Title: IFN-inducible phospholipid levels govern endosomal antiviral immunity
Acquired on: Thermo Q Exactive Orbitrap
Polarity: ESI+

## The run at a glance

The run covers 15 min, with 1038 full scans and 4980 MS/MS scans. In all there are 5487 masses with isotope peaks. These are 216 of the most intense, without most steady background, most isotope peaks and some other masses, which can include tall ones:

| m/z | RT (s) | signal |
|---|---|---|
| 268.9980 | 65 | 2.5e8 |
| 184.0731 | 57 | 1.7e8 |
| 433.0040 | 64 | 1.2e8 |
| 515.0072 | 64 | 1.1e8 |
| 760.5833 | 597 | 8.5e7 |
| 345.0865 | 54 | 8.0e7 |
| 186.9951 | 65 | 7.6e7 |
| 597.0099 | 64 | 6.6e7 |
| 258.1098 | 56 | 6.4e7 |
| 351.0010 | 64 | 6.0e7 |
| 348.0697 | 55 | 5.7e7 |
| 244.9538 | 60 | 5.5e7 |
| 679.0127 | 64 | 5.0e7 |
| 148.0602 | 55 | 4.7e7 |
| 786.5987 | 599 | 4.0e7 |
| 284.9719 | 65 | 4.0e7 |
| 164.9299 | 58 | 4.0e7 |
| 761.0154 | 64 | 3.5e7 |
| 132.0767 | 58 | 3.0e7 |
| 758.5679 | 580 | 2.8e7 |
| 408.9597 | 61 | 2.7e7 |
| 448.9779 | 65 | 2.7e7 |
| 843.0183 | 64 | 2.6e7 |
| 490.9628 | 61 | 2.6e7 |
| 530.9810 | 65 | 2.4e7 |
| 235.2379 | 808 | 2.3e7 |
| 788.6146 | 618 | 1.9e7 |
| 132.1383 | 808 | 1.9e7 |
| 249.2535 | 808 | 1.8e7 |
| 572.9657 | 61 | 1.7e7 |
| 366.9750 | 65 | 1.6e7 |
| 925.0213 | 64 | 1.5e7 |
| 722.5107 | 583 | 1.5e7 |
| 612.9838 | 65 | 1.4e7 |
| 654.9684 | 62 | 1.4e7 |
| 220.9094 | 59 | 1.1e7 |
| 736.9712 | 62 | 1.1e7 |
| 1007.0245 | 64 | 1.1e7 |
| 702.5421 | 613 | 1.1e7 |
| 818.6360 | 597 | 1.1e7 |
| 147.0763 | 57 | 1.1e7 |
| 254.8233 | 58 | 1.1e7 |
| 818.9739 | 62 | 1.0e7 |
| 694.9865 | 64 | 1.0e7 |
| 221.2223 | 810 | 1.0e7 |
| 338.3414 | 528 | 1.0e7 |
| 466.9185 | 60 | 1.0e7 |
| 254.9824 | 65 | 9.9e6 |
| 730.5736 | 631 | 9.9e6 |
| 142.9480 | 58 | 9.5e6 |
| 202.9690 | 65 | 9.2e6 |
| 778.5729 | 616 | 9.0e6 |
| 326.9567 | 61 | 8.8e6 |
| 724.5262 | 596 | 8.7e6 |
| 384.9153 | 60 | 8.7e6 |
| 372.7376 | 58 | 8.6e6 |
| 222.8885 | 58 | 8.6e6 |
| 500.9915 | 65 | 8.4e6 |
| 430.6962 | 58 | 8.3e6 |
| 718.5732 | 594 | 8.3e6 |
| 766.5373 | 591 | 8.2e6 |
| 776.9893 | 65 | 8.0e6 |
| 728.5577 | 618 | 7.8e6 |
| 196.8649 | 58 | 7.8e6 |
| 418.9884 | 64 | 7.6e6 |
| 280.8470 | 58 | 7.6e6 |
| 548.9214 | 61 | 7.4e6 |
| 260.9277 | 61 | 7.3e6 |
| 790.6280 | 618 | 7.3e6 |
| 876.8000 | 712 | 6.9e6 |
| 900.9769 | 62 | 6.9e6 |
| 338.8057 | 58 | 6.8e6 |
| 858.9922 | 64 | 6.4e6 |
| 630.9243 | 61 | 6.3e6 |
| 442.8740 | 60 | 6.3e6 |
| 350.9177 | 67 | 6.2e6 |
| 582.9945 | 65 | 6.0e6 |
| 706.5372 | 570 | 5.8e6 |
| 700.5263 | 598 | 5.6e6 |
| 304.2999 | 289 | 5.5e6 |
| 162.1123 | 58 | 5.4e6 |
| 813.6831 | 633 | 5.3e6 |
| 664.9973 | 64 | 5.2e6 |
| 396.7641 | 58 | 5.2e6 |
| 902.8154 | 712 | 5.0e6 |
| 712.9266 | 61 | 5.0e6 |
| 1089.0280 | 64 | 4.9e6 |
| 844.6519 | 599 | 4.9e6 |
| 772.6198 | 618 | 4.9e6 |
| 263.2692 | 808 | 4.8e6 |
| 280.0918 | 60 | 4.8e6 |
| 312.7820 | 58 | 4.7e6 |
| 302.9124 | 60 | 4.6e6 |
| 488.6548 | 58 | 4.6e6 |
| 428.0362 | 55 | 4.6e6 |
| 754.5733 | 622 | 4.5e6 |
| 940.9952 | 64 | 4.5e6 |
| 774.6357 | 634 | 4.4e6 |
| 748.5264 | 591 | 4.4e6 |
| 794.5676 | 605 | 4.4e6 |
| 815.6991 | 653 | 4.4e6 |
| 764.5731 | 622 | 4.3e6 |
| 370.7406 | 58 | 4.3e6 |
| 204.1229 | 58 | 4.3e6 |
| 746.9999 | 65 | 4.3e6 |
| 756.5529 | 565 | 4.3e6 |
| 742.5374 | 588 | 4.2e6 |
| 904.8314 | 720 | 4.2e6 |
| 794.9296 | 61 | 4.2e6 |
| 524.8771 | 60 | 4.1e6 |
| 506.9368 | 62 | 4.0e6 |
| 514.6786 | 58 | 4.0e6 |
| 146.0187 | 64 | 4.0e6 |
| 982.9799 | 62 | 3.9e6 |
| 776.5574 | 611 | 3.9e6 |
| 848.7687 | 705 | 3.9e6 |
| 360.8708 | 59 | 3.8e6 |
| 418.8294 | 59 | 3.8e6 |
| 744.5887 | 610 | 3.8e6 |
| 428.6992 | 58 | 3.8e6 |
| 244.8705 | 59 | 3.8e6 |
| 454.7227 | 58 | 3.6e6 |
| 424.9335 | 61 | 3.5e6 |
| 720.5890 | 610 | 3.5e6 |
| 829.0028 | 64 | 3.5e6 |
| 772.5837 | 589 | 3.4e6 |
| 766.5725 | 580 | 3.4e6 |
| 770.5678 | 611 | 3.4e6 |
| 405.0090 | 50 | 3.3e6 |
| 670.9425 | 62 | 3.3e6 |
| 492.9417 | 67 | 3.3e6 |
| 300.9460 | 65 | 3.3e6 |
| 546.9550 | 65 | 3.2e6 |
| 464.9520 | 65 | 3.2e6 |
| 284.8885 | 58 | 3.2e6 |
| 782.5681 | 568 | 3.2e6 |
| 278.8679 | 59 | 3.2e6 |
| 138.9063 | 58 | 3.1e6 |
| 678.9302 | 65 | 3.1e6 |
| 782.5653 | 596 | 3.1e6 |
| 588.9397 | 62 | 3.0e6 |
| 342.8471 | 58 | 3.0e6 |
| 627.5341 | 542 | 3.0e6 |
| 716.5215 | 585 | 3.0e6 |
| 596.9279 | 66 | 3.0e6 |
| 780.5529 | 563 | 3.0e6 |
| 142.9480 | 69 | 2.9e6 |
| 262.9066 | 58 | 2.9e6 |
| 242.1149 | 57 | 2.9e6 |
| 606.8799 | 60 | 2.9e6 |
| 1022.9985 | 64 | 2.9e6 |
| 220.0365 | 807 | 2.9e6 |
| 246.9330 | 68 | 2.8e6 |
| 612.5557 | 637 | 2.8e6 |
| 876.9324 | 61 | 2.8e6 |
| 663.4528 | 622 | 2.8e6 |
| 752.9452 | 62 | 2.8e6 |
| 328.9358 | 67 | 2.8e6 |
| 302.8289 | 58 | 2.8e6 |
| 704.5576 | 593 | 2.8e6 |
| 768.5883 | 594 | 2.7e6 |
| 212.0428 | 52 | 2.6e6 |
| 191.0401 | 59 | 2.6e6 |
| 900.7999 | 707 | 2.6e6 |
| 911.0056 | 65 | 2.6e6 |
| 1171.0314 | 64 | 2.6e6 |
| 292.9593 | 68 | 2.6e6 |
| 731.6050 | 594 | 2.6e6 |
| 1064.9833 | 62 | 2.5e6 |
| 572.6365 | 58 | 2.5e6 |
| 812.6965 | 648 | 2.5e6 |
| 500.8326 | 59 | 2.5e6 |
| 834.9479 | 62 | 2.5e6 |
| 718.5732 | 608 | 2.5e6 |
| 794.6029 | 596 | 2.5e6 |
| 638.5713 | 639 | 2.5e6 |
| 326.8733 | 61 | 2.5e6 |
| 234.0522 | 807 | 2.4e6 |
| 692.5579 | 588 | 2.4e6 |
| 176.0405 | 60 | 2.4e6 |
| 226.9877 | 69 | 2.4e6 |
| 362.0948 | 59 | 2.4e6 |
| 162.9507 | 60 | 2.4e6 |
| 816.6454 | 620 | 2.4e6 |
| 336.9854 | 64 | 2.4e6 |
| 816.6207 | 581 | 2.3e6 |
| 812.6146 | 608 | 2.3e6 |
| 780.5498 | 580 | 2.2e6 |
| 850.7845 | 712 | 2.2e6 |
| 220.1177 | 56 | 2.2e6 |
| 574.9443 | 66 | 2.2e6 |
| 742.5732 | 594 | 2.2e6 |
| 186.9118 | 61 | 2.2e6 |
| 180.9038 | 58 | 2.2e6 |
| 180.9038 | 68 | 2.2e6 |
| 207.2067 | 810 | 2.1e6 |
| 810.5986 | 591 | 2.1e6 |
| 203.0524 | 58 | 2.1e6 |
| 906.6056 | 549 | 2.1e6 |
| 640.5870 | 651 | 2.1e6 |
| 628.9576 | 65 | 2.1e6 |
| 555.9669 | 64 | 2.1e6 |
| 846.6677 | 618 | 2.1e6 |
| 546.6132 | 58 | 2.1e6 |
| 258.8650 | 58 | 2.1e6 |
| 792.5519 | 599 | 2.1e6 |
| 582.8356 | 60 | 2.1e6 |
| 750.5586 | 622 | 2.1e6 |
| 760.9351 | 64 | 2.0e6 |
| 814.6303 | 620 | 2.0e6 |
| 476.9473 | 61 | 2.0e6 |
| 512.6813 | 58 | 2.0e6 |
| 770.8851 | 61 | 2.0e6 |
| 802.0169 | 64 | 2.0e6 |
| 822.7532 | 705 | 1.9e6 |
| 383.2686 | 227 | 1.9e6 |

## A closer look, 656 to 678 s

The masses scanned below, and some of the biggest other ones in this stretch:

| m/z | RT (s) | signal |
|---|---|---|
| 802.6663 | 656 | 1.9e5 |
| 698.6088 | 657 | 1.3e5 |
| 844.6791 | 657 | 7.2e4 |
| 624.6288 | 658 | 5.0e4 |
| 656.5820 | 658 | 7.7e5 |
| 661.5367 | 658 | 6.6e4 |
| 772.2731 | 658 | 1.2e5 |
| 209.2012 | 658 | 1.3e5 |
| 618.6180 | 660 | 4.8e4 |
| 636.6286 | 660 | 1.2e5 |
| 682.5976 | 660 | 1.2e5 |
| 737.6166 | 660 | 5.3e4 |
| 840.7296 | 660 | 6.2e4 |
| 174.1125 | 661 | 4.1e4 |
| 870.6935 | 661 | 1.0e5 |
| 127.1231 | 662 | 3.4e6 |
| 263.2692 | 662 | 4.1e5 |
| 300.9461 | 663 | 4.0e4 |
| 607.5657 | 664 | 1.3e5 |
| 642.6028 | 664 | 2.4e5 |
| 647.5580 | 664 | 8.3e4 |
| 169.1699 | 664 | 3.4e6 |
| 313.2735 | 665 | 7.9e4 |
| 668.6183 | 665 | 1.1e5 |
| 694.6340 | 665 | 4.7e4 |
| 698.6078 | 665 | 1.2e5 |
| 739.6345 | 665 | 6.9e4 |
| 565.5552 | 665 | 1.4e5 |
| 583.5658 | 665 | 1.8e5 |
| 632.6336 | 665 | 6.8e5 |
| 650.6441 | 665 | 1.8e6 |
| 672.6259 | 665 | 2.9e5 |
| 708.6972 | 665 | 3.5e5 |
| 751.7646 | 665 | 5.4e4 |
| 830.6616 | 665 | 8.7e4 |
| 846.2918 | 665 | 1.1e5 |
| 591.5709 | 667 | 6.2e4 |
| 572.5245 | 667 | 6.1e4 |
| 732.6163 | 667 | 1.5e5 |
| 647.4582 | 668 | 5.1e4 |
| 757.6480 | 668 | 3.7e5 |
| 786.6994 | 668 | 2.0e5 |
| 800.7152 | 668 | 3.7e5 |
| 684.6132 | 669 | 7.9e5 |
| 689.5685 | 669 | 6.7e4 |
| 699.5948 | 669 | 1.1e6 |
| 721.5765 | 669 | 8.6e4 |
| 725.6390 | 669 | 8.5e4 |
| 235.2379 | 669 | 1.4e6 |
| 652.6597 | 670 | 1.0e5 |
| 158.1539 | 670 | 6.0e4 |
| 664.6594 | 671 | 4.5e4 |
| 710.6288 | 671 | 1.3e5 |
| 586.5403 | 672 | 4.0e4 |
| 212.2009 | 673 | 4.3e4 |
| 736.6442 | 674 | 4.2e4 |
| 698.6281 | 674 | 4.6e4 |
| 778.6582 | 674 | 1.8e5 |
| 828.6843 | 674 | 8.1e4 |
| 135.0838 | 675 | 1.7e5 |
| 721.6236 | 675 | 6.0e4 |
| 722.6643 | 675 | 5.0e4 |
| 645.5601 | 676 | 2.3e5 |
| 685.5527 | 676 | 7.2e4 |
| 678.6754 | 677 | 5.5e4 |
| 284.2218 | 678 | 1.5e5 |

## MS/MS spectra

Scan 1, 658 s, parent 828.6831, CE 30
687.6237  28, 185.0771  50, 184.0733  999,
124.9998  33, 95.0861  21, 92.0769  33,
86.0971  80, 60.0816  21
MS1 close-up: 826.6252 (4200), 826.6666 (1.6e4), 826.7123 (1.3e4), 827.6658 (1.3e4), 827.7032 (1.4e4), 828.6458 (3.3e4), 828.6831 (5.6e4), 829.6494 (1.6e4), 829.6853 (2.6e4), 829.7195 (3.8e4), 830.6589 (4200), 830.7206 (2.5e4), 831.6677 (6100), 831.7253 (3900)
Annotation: Level 3: PC O-40:2 | C48H94NO7P | [M+H]+. Only the total of carbons and double bonds is known.
Assigned peaks: 184.0733 C5H15NO4P+; 86.0971 C5H12N+

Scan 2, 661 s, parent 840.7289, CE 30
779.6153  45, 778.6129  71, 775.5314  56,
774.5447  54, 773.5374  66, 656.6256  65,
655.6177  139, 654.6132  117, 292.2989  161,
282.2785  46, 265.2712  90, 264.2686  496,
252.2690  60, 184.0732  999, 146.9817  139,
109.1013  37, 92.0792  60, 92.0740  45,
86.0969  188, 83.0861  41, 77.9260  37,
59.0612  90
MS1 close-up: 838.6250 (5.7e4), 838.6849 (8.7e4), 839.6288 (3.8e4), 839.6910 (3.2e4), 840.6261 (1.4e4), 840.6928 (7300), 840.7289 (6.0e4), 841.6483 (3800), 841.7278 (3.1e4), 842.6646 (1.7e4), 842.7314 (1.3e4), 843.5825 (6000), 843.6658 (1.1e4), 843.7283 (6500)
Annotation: Level 3: HexCer 18:1;O2/26:0 | C50H97NO8 | [M+H]+. Double-bond positions are not determined.
Assigned peaks: 264.2686 C18H34N+; 252.2690 C17H34N+; 83.0861 C6H11+

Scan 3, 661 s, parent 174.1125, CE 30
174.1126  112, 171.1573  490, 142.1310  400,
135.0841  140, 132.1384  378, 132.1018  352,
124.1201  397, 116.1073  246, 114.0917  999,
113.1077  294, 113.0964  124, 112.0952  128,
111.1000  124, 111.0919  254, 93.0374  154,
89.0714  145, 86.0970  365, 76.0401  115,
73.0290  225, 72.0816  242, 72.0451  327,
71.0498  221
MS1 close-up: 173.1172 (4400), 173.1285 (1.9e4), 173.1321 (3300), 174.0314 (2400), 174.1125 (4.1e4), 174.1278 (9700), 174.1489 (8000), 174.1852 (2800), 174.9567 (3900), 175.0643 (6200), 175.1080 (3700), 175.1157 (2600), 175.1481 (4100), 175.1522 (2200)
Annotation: Ion C8H16NO3+, likely [M+H]+ of C8H15NO3; structure open. Confidence 0.79.
Assigned peaks: 174.1126 C8H16NO3+ (precursor); 132.1018 C6H14NO2+ (C2H2O lost); 116.1073 C6H14NO+ (C2H2O2 lost); 114.0917 C6H12NO+ (C2H4O2 lost); 113.0964 C7H13O+ (CH3NO2 lost); 86.0970 C5H12N+ (C3H4O3 lost); 76.0401 C2H6NO2+ (C6H10O lost); 73.0290 C3H5O2+ (C5H11NO lost); 72.0816 C4H10N+ (C4H6O3 lost); 72.0451 C3H6NO+ (C5H10O2 lost); 71.0498 C4H7O+ (C4H9NO2 lost)

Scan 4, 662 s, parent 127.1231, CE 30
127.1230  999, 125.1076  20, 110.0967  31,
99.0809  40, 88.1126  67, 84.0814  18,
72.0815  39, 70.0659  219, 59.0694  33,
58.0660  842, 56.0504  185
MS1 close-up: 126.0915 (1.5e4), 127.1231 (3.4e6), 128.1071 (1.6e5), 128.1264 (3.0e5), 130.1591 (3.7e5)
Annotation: Ion C7H15N2+, likely [M+H]+ of C7H14N2; structure open. Confidence 0.71.
Assigned peaks: 127.1230 C7H15N2+ (precursor); 88.1126 C5H14N+ (C2HN lost); 72.0815 C4H10N+ (C3H5N lost); 70.0659 C4H8N+ (C3H7N lost); 58.0660 C3H8N+ (C4H7N lost); 56.0504 C3H6N+ (C4H9N lost)

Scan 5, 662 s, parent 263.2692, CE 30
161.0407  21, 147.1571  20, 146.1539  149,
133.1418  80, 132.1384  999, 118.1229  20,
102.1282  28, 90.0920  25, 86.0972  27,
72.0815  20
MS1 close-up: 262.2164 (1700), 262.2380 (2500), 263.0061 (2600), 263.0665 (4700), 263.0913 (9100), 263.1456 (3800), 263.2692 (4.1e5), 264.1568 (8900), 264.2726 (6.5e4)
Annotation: Ion C14H35N2O2+, likely [2M+H]+ of C7H17NO; structure open. Another ion of the same compound would help confirm this. Confidence 0.71.
Assigned peaks: 146.1539 C8H20NO+ (C6H15NO lost); 132.1384 C7H18NO+ (C7H17NO lost)

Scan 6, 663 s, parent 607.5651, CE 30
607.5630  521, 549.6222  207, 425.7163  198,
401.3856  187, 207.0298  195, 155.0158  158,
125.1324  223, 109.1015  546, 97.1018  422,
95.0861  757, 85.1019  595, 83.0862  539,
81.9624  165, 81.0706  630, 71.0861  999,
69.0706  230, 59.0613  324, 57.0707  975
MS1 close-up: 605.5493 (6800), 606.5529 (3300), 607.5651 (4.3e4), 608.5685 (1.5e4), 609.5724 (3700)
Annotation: Small ions: 125.1324 C9H17+, 109.1015 C8H13+, 97.1018 C7H13+, 95.0861 C7H11+, 85.1019 C6H13+, 83.0862 C6H11+, 81.0706 C6H9+, 71.0861 C5H11+, 69.0706 C5H9+.

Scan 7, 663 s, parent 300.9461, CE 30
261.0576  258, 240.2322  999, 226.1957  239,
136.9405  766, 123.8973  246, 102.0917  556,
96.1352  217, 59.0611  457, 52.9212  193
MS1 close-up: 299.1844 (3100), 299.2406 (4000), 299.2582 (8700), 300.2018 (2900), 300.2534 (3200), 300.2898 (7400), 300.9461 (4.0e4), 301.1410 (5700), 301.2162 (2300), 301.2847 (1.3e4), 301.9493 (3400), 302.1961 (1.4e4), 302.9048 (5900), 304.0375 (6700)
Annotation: Small ions: 59.0611 C2H7N2+.

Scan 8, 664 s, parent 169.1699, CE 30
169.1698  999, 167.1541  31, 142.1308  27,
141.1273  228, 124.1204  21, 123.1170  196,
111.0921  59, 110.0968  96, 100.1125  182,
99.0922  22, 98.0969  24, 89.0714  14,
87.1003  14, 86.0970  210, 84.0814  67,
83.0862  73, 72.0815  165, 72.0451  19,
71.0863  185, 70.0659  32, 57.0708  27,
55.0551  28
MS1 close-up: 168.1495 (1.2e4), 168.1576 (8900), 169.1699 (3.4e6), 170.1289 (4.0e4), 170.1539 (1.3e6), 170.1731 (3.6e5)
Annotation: Best ion formula, uncertain: C10H21N2+. Confidence 0.56.
Assigned peaks: 169.1698 C10H21N2+ (precursor); 123.1170 C9H15+ (CH6N2 lost); 111.0921 C6H11N2+ (C4H10 lost); 110.0968 C7H12N+ (C3H9N lost); 100.1125 C6H14N+ (C4H7N lost); 99.0922 C5H11N2+ (C5H10 lost); 98.0969 C6H12N+ (C4H9N lost); 86.0970 C5H12N+ (C5H9N lost); 84.0814 C5H10N+ (C5H11N lost); 83.0862 C6H11+ (C4H10N2 lost); 72.0815 C4H10N+ (C6H11N lost); 71.0863 C5H11+ (C5H10N2 lost); 70.0659 C4H8N+ (C6H13N lost); 57.0708 C4H9+ (C6H12N2 lost); 55.0551 C4H7+ (C6H14N2 lost)

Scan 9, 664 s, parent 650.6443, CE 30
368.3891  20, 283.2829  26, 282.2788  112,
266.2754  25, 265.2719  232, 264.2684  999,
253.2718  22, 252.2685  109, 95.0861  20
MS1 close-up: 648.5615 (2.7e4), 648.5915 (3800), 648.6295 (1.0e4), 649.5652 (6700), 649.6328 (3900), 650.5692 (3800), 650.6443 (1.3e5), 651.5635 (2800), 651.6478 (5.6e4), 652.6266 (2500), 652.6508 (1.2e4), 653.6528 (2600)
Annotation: Cer 18:1;O2/24:0, C42H83NO3, [M+H]+; ceramide by its class-specific fragments.
Assigned peaks: 252.2685 C17H34N+

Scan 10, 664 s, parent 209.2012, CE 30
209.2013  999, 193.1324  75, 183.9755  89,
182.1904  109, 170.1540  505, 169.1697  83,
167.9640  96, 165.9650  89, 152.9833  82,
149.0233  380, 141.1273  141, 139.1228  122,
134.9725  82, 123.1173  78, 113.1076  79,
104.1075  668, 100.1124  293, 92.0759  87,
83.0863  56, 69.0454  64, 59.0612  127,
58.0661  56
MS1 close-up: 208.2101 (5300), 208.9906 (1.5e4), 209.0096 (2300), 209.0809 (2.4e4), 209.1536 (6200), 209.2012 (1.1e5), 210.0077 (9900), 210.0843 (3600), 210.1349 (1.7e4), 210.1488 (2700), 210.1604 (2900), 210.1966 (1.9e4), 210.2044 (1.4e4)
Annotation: Best ion formula, uncertain: C13H25N2+. This spectrum alone may not be enough to confirm it. Some main peaks are unassigned, so the spectrum may be mixed.

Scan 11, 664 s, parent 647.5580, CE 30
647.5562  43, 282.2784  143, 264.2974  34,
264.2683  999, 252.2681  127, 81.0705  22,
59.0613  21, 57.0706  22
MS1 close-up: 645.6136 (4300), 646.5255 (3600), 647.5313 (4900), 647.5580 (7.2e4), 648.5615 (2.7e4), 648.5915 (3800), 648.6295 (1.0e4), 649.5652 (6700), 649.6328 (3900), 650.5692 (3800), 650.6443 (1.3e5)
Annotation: Composition C39H76NaO5+; not identified further. Another ion of the same compound would help confirm this. Some main peaks are unassigned, so the spectrum may be mixed.

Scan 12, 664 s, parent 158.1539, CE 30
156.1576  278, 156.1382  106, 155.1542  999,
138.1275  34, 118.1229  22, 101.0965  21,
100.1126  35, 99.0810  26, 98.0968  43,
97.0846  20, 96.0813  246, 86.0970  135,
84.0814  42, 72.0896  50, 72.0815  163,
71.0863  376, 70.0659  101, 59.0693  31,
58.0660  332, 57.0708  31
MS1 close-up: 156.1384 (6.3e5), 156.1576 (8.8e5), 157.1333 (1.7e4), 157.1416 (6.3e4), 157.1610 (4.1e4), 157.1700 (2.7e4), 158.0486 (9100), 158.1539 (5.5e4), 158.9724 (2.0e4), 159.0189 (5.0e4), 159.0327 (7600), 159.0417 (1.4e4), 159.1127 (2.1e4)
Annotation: Ion C9H20NO+, likely [M+H]+ of C9H19NO; structure open.

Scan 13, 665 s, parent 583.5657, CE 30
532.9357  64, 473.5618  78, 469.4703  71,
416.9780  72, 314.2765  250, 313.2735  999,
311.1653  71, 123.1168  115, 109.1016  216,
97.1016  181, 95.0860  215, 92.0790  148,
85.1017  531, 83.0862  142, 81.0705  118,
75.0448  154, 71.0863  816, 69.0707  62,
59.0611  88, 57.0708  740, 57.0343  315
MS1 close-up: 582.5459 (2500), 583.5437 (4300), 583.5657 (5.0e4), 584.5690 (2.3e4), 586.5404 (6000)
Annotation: Composition C37H75O4+; not identified further. Confidence 1.00.
Assigned peaks: 123.1168 C9H15+; 109.1016 C8H13+; 97.1016 C7H13+; 95.0860 C7H11+; 85.1017 C6H13+; 83.0862 C6H11+; 81.0705 C6H9+; 75.0448 C3H7O2+; 71.0863 C5H11+; 69.0707 C5H9+; 57.0708 C4H9+; 57.0343 C3H5O+

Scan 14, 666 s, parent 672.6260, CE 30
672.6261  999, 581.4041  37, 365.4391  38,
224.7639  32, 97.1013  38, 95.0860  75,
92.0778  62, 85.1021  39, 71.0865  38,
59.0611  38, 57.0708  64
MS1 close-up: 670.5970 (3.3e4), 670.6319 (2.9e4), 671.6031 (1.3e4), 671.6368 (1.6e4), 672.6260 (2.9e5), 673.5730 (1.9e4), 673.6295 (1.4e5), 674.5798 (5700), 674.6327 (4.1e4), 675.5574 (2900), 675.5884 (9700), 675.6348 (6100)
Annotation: Appears at about the same time as scan 9, and the two masses fit one molecule, C42H83NO3, as [M+H]+ there and [M+Na]+ here. Likely the lipid Cer 42:1;O2 (C42H83NO3, [M+Na]+). Another ion of the same compound would help confirm this. Confidence 0.86.
Assigned peaks: 672.6261 C42H83NNaO3+ (precursor); 97.1013 C7H13+; 95.0860 C7H11+; 85.1021 C6H13+; 71.0865 C5H11+; 57.0708 C4H9+

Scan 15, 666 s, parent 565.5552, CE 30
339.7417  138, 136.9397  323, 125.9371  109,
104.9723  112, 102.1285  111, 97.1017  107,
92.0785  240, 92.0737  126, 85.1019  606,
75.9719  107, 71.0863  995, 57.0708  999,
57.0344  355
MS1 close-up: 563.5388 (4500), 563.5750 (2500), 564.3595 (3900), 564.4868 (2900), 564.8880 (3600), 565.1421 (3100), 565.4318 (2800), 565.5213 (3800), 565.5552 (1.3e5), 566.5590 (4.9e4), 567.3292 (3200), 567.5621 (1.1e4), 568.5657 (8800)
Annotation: Best ion formula, uncertain: C37H73O3+.
Assigned peaks: 97.1017 C7H13+; 85.1019 C6H13+; 71.0863 C5H11+; 57.0708 C4H9+; 57.0344 C3H5O+

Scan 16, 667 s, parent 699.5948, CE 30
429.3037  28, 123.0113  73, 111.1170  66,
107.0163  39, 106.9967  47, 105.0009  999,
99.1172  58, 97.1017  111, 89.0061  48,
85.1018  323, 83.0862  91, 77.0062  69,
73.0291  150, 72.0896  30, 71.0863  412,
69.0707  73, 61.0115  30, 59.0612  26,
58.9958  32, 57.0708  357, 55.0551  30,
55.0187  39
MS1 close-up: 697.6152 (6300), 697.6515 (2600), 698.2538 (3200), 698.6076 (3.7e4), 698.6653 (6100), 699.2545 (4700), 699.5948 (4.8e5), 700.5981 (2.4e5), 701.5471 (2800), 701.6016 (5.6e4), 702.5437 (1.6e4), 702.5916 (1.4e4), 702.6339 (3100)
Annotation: Best ion formula, uncertain: C42H83O5S+. Confidence 0.72.
Assigned peaks: 123.0113 C3H7O3S+; 111.1170 C8H15+; 105.0009 C3H5O2S+; 99.1172 C7H15+; 97.1017 C7H13+; 89.0061 C3H5OS+; 85.1018 C6H13+; 83.0862 C6H11+; 77.0062 C2H5OS+; 73.0291 C3H5O2+; 71.0863 C5H11+; 69.0707 C5H9+; 57.0708 C4H9+

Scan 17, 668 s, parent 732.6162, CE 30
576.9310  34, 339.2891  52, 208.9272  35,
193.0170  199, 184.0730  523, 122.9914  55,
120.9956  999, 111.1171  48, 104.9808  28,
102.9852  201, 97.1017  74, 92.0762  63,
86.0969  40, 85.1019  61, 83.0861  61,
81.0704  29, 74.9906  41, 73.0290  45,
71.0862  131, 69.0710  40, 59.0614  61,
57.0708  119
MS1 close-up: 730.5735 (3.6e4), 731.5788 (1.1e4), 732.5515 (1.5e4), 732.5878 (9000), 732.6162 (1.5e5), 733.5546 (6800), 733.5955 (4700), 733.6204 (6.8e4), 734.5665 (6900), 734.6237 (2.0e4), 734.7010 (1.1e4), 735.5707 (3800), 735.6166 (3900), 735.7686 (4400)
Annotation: Small ions: 97.1017 C7H13+, 85.1019 C6H13+, 83.0861 C6H11+, 71.0862 C5H11+.

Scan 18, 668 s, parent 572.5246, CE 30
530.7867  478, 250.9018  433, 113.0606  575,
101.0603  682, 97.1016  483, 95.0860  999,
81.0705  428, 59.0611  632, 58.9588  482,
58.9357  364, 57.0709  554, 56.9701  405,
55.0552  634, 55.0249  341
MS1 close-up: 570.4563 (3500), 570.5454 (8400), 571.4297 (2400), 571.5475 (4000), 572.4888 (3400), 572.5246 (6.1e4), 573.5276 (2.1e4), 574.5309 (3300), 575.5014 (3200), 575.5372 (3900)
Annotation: Best ion formula, uncertain: C34H70NO5+. Confidence 0.76.
Assigned peaks: 113.0606 C6H9O2+; 101.0603 C5H9O2+; 97.1016 C7H13+; 95.0860 C7H11+; 81.0705 C6H9+; 57.0709 C4H9+; 55.0552 C4H7+

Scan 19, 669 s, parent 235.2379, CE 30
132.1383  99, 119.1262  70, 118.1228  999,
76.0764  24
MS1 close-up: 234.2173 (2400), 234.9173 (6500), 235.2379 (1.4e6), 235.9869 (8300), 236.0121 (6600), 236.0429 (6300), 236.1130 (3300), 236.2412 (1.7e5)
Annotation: Best ion formula, uncertain: C12H31N2O2+. This spectrum alone may not be enough to confirm it. Confidence 0.67.
Assigned peaks: 132.1383 C7H18NO+ (C5H13NO lost); 118.1228 C6H16NO+ (C6H15NO lost)

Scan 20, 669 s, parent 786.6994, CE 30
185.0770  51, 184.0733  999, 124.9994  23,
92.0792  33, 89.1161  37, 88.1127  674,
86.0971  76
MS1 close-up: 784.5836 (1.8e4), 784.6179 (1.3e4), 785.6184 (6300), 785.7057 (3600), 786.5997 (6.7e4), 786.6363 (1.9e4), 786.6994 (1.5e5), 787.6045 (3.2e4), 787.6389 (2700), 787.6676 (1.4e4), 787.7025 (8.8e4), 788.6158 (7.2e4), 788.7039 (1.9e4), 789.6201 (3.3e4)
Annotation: Small ions: 88.1127 C5H14N+, 86.0971 C5H12N+.

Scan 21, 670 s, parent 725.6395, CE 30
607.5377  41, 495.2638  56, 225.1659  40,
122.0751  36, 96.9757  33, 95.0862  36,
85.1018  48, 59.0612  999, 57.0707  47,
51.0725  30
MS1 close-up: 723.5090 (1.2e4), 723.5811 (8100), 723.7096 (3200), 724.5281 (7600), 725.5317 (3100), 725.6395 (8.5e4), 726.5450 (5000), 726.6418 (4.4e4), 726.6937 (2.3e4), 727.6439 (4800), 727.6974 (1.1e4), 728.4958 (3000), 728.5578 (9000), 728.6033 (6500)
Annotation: Best ion formula, uncertain: C43H85N2O6+. Another ion of the same compound would help confirm this. Confidence 0.72.
Assigned peaks: 85.1018 C6H13+; 59.0612 C2H7N2+; 57.0707 C4H9+

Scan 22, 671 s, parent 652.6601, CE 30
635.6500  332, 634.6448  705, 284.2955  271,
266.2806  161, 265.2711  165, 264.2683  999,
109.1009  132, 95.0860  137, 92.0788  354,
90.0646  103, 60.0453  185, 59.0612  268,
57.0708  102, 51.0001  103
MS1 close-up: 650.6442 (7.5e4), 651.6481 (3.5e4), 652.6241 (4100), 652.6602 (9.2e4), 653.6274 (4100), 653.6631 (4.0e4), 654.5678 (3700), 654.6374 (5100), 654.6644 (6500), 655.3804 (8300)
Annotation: Composition C42H86NO3+; not identified further.

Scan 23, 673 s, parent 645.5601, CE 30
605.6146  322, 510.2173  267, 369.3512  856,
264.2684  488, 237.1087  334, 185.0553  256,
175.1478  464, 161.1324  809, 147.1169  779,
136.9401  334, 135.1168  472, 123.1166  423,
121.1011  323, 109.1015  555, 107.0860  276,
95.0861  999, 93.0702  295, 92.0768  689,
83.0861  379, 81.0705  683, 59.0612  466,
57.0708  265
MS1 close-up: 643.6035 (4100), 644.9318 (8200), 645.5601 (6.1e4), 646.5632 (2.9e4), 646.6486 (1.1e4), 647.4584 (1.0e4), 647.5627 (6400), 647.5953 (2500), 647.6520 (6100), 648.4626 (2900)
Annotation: Best ion formula, uncertain: C45H73O2+. Confidence 0.64.
Assigned peaks: 175.1478 C13H19+; 161.1324 C12H17+; 147.1169 C11H15+; 135.1168 C10H15+; 123.1166 C9H15+; 121.1011 C9H13+; 109.1015 C8H13+; 107.0860 C8H11+; 95.0861 C7H11+; 93.0702 C7H9+; 83.0861 C6H11+; 81.0705 C6H9+; 57.0708 C4H9+

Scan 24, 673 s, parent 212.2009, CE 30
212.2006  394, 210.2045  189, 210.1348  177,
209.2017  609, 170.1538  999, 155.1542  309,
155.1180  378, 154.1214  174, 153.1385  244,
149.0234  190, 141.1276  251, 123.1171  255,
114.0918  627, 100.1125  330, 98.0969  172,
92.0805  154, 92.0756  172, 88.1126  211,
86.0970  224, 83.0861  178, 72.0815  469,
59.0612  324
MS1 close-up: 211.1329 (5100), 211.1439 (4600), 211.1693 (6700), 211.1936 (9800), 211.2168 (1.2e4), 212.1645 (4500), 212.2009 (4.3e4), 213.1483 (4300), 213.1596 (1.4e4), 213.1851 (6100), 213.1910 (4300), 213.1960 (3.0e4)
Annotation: Ion C13H26NO+, likely [M+H]+ of C13H25NO; structure open. Confidence 0.81.
Assigned peaks: 212.2006 C13H26NO+ (precursor); 170.1538 C10H20NO+ (C3H6 lost); 141.1276 C9H17O+ (C4H9N lost); 123.1171 C9H15+ (C4H11NO lost); 114.0918 C6H12NO+ (C7H14 lost); 100.1125 C6H14N+ (C7H12O lost); 98.0969 C6H12N+ (C7H14O lost); 88.1126 C5H14N+ (C8H12O lost); 86.0970 C5H12N+ (C8H14O lost); 83.0861 C6H11+ (C7H15NO lost); 72.0815 C4H10N+ (C9H16O lost)

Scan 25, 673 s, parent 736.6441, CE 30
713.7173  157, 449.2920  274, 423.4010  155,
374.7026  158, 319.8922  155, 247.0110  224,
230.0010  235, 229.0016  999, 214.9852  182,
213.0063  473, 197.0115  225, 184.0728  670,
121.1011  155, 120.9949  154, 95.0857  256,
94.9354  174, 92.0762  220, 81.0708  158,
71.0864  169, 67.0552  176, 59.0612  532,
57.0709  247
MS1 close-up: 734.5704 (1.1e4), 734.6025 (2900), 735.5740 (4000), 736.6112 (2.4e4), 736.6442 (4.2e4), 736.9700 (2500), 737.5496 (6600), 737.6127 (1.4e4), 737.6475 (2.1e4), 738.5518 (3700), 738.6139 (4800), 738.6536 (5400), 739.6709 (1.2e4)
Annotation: Small ions: 121.1011 C9H13+, 95.0857 C7H11+.

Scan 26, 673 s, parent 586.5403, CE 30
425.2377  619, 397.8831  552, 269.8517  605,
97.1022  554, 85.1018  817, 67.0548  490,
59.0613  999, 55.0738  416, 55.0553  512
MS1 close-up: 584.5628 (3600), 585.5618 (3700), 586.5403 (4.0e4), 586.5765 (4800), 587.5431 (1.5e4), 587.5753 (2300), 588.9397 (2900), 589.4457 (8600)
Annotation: Ion C35H72NO5+, likely [M+NH4]+ of C35H68O5; structure open. Some main peaks are unassigned, so the spectrum may be mixed.

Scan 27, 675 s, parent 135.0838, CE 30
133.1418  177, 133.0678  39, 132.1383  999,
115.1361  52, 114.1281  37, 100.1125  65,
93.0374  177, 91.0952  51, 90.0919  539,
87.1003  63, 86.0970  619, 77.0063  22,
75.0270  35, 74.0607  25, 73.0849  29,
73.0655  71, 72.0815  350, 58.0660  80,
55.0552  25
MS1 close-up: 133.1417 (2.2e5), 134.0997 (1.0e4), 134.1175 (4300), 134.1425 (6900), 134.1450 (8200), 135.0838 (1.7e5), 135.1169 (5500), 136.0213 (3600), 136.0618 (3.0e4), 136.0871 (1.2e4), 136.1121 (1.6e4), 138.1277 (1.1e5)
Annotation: Losses from the precursor: C3H6 to 93.0374. Small ions: 73.0655 C4H9O+, 72.0815 C4H10N+.

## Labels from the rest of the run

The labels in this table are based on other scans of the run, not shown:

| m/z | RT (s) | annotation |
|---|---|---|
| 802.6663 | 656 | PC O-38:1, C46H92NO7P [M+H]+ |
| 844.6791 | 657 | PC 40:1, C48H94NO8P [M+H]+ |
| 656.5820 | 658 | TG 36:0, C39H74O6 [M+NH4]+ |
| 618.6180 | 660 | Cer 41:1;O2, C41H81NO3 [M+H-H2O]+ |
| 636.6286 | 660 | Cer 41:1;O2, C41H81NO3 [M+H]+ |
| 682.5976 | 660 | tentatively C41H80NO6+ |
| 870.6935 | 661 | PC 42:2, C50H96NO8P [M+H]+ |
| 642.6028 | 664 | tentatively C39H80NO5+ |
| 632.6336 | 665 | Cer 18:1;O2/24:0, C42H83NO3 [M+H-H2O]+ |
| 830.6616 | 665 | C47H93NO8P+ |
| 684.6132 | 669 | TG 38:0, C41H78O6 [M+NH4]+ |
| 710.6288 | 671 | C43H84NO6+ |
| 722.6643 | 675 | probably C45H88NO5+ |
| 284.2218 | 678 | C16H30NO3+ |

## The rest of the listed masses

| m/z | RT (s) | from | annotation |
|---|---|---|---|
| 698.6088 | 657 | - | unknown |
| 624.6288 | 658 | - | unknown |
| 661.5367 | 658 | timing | probably [M+Na]+ of the molecule that gives 656.5820 (TG 36:0) |
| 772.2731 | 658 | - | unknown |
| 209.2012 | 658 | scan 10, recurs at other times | tentatively C13H25N2+ (the spectrum may be mixed) (perhaps background, or a peak's tail) |
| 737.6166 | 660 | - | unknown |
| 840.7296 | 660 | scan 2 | HexCer 18:1;O2/26:0, C50H97NO8 [M+H]+ |
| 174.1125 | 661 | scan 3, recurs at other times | probably C8H15NO3 [M+H]+ (perhaps background, or a peak's tail) |
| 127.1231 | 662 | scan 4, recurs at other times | probably C7H14N2 [M+H]+ (perhaps background, or a peak's tail) |
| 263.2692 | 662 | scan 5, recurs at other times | probably C7H17NO [2M+H]+ (perhaps background, or a peak's tail) |
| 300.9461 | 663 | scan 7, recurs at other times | unknown (perhaps background, or a peak's tail) |
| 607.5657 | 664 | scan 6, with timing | probably [M+H-H2O]+ of the molecule that gives 642.6028 (tentatively C39H76O5) |
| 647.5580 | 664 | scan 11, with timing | probably [M+Na]+ of the molecule that gives 642.6028 (tentatively C39H76O5) |
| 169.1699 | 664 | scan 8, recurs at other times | tentatively C10H21N2+ (perhaps background, or a peak's tail) |
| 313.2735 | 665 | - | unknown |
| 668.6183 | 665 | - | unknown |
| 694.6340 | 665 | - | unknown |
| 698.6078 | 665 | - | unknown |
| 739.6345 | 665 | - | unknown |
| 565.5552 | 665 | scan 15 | tentatively C37H73O3+ |
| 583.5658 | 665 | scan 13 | C37H75O4+ |
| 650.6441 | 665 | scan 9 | Cer 18:1;O2/24:0, C42H83NO3 [M+H]+ |
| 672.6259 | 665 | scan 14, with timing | probably [M+Na]+ of the molecule that gives 650.6441 (Cer 18:1;O2/24:0) |
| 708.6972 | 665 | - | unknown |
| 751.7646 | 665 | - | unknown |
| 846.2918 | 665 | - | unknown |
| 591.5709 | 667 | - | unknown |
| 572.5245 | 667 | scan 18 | tentatively C34H70NO5+ |
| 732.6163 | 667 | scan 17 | unknown |
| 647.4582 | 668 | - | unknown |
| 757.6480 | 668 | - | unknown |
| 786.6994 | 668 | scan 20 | unknown |
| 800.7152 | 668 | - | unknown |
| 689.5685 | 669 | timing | probably [M+Na]+ of the molecule that gives 684.6132 (TG 38:0) |
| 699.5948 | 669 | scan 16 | tentatively C42H83O5S+ |
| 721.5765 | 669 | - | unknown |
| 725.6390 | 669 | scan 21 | tentatively C43H85N2O6+ |
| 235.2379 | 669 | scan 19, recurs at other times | tentatively C12H31N2O2+ (perhaps background, or a peak's tail) |
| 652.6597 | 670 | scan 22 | probably C42H86NO3+ |
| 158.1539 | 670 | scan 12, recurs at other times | probably C9H19NO [M+H]+ (perhaps background, or a peak's tail) |
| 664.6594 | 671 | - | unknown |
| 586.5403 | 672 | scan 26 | probably C35H68O5 [M+NH4]+ (the spectrum may be mixed) |
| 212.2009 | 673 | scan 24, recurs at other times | probably C13H25NO [M+H]+ (perhaps background, or a peak's tail) |
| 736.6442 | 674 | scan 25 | unknown |
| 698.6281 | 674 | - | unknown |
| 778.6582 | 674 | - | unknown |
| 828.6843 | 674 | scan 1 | PC O-40:2, C48H94NO7P [M+H]+ |
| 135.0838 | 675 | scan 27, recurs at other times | unknown (perhaps background, or a peak's tail) |
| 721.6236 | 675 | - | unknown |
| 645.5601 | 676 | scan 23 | tentatively C45H73O2+ |
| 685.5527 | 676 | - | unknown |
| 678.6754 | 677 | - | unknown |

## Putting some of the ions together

- At 658 s, 2 masses probably come from one molecule, TG 36:0 (C39H74O6): 656.5820 [M+NH4]+ and 661.5367 [M+Na]+.
- At 664 s, 3 masses probably come from one molecule, C39H76O5: 642.6028 [M+NH4]+, 647.5580 [M+Na]+ and 607.5657 [M+H-H2O]+.
- At 665 s, 2 masses probably come from one molecule, Cer 18:1;O2/24:0 (C42H83NO3): 650.6441 [M+H]+ and 672.6259 [M+Na]+.
- At 669 s, 2 masses probably come from one molecule, TG 38:0 (C41H78O6): 684.6132 [M+NH4]+ and 689.5685 [M+Na]+.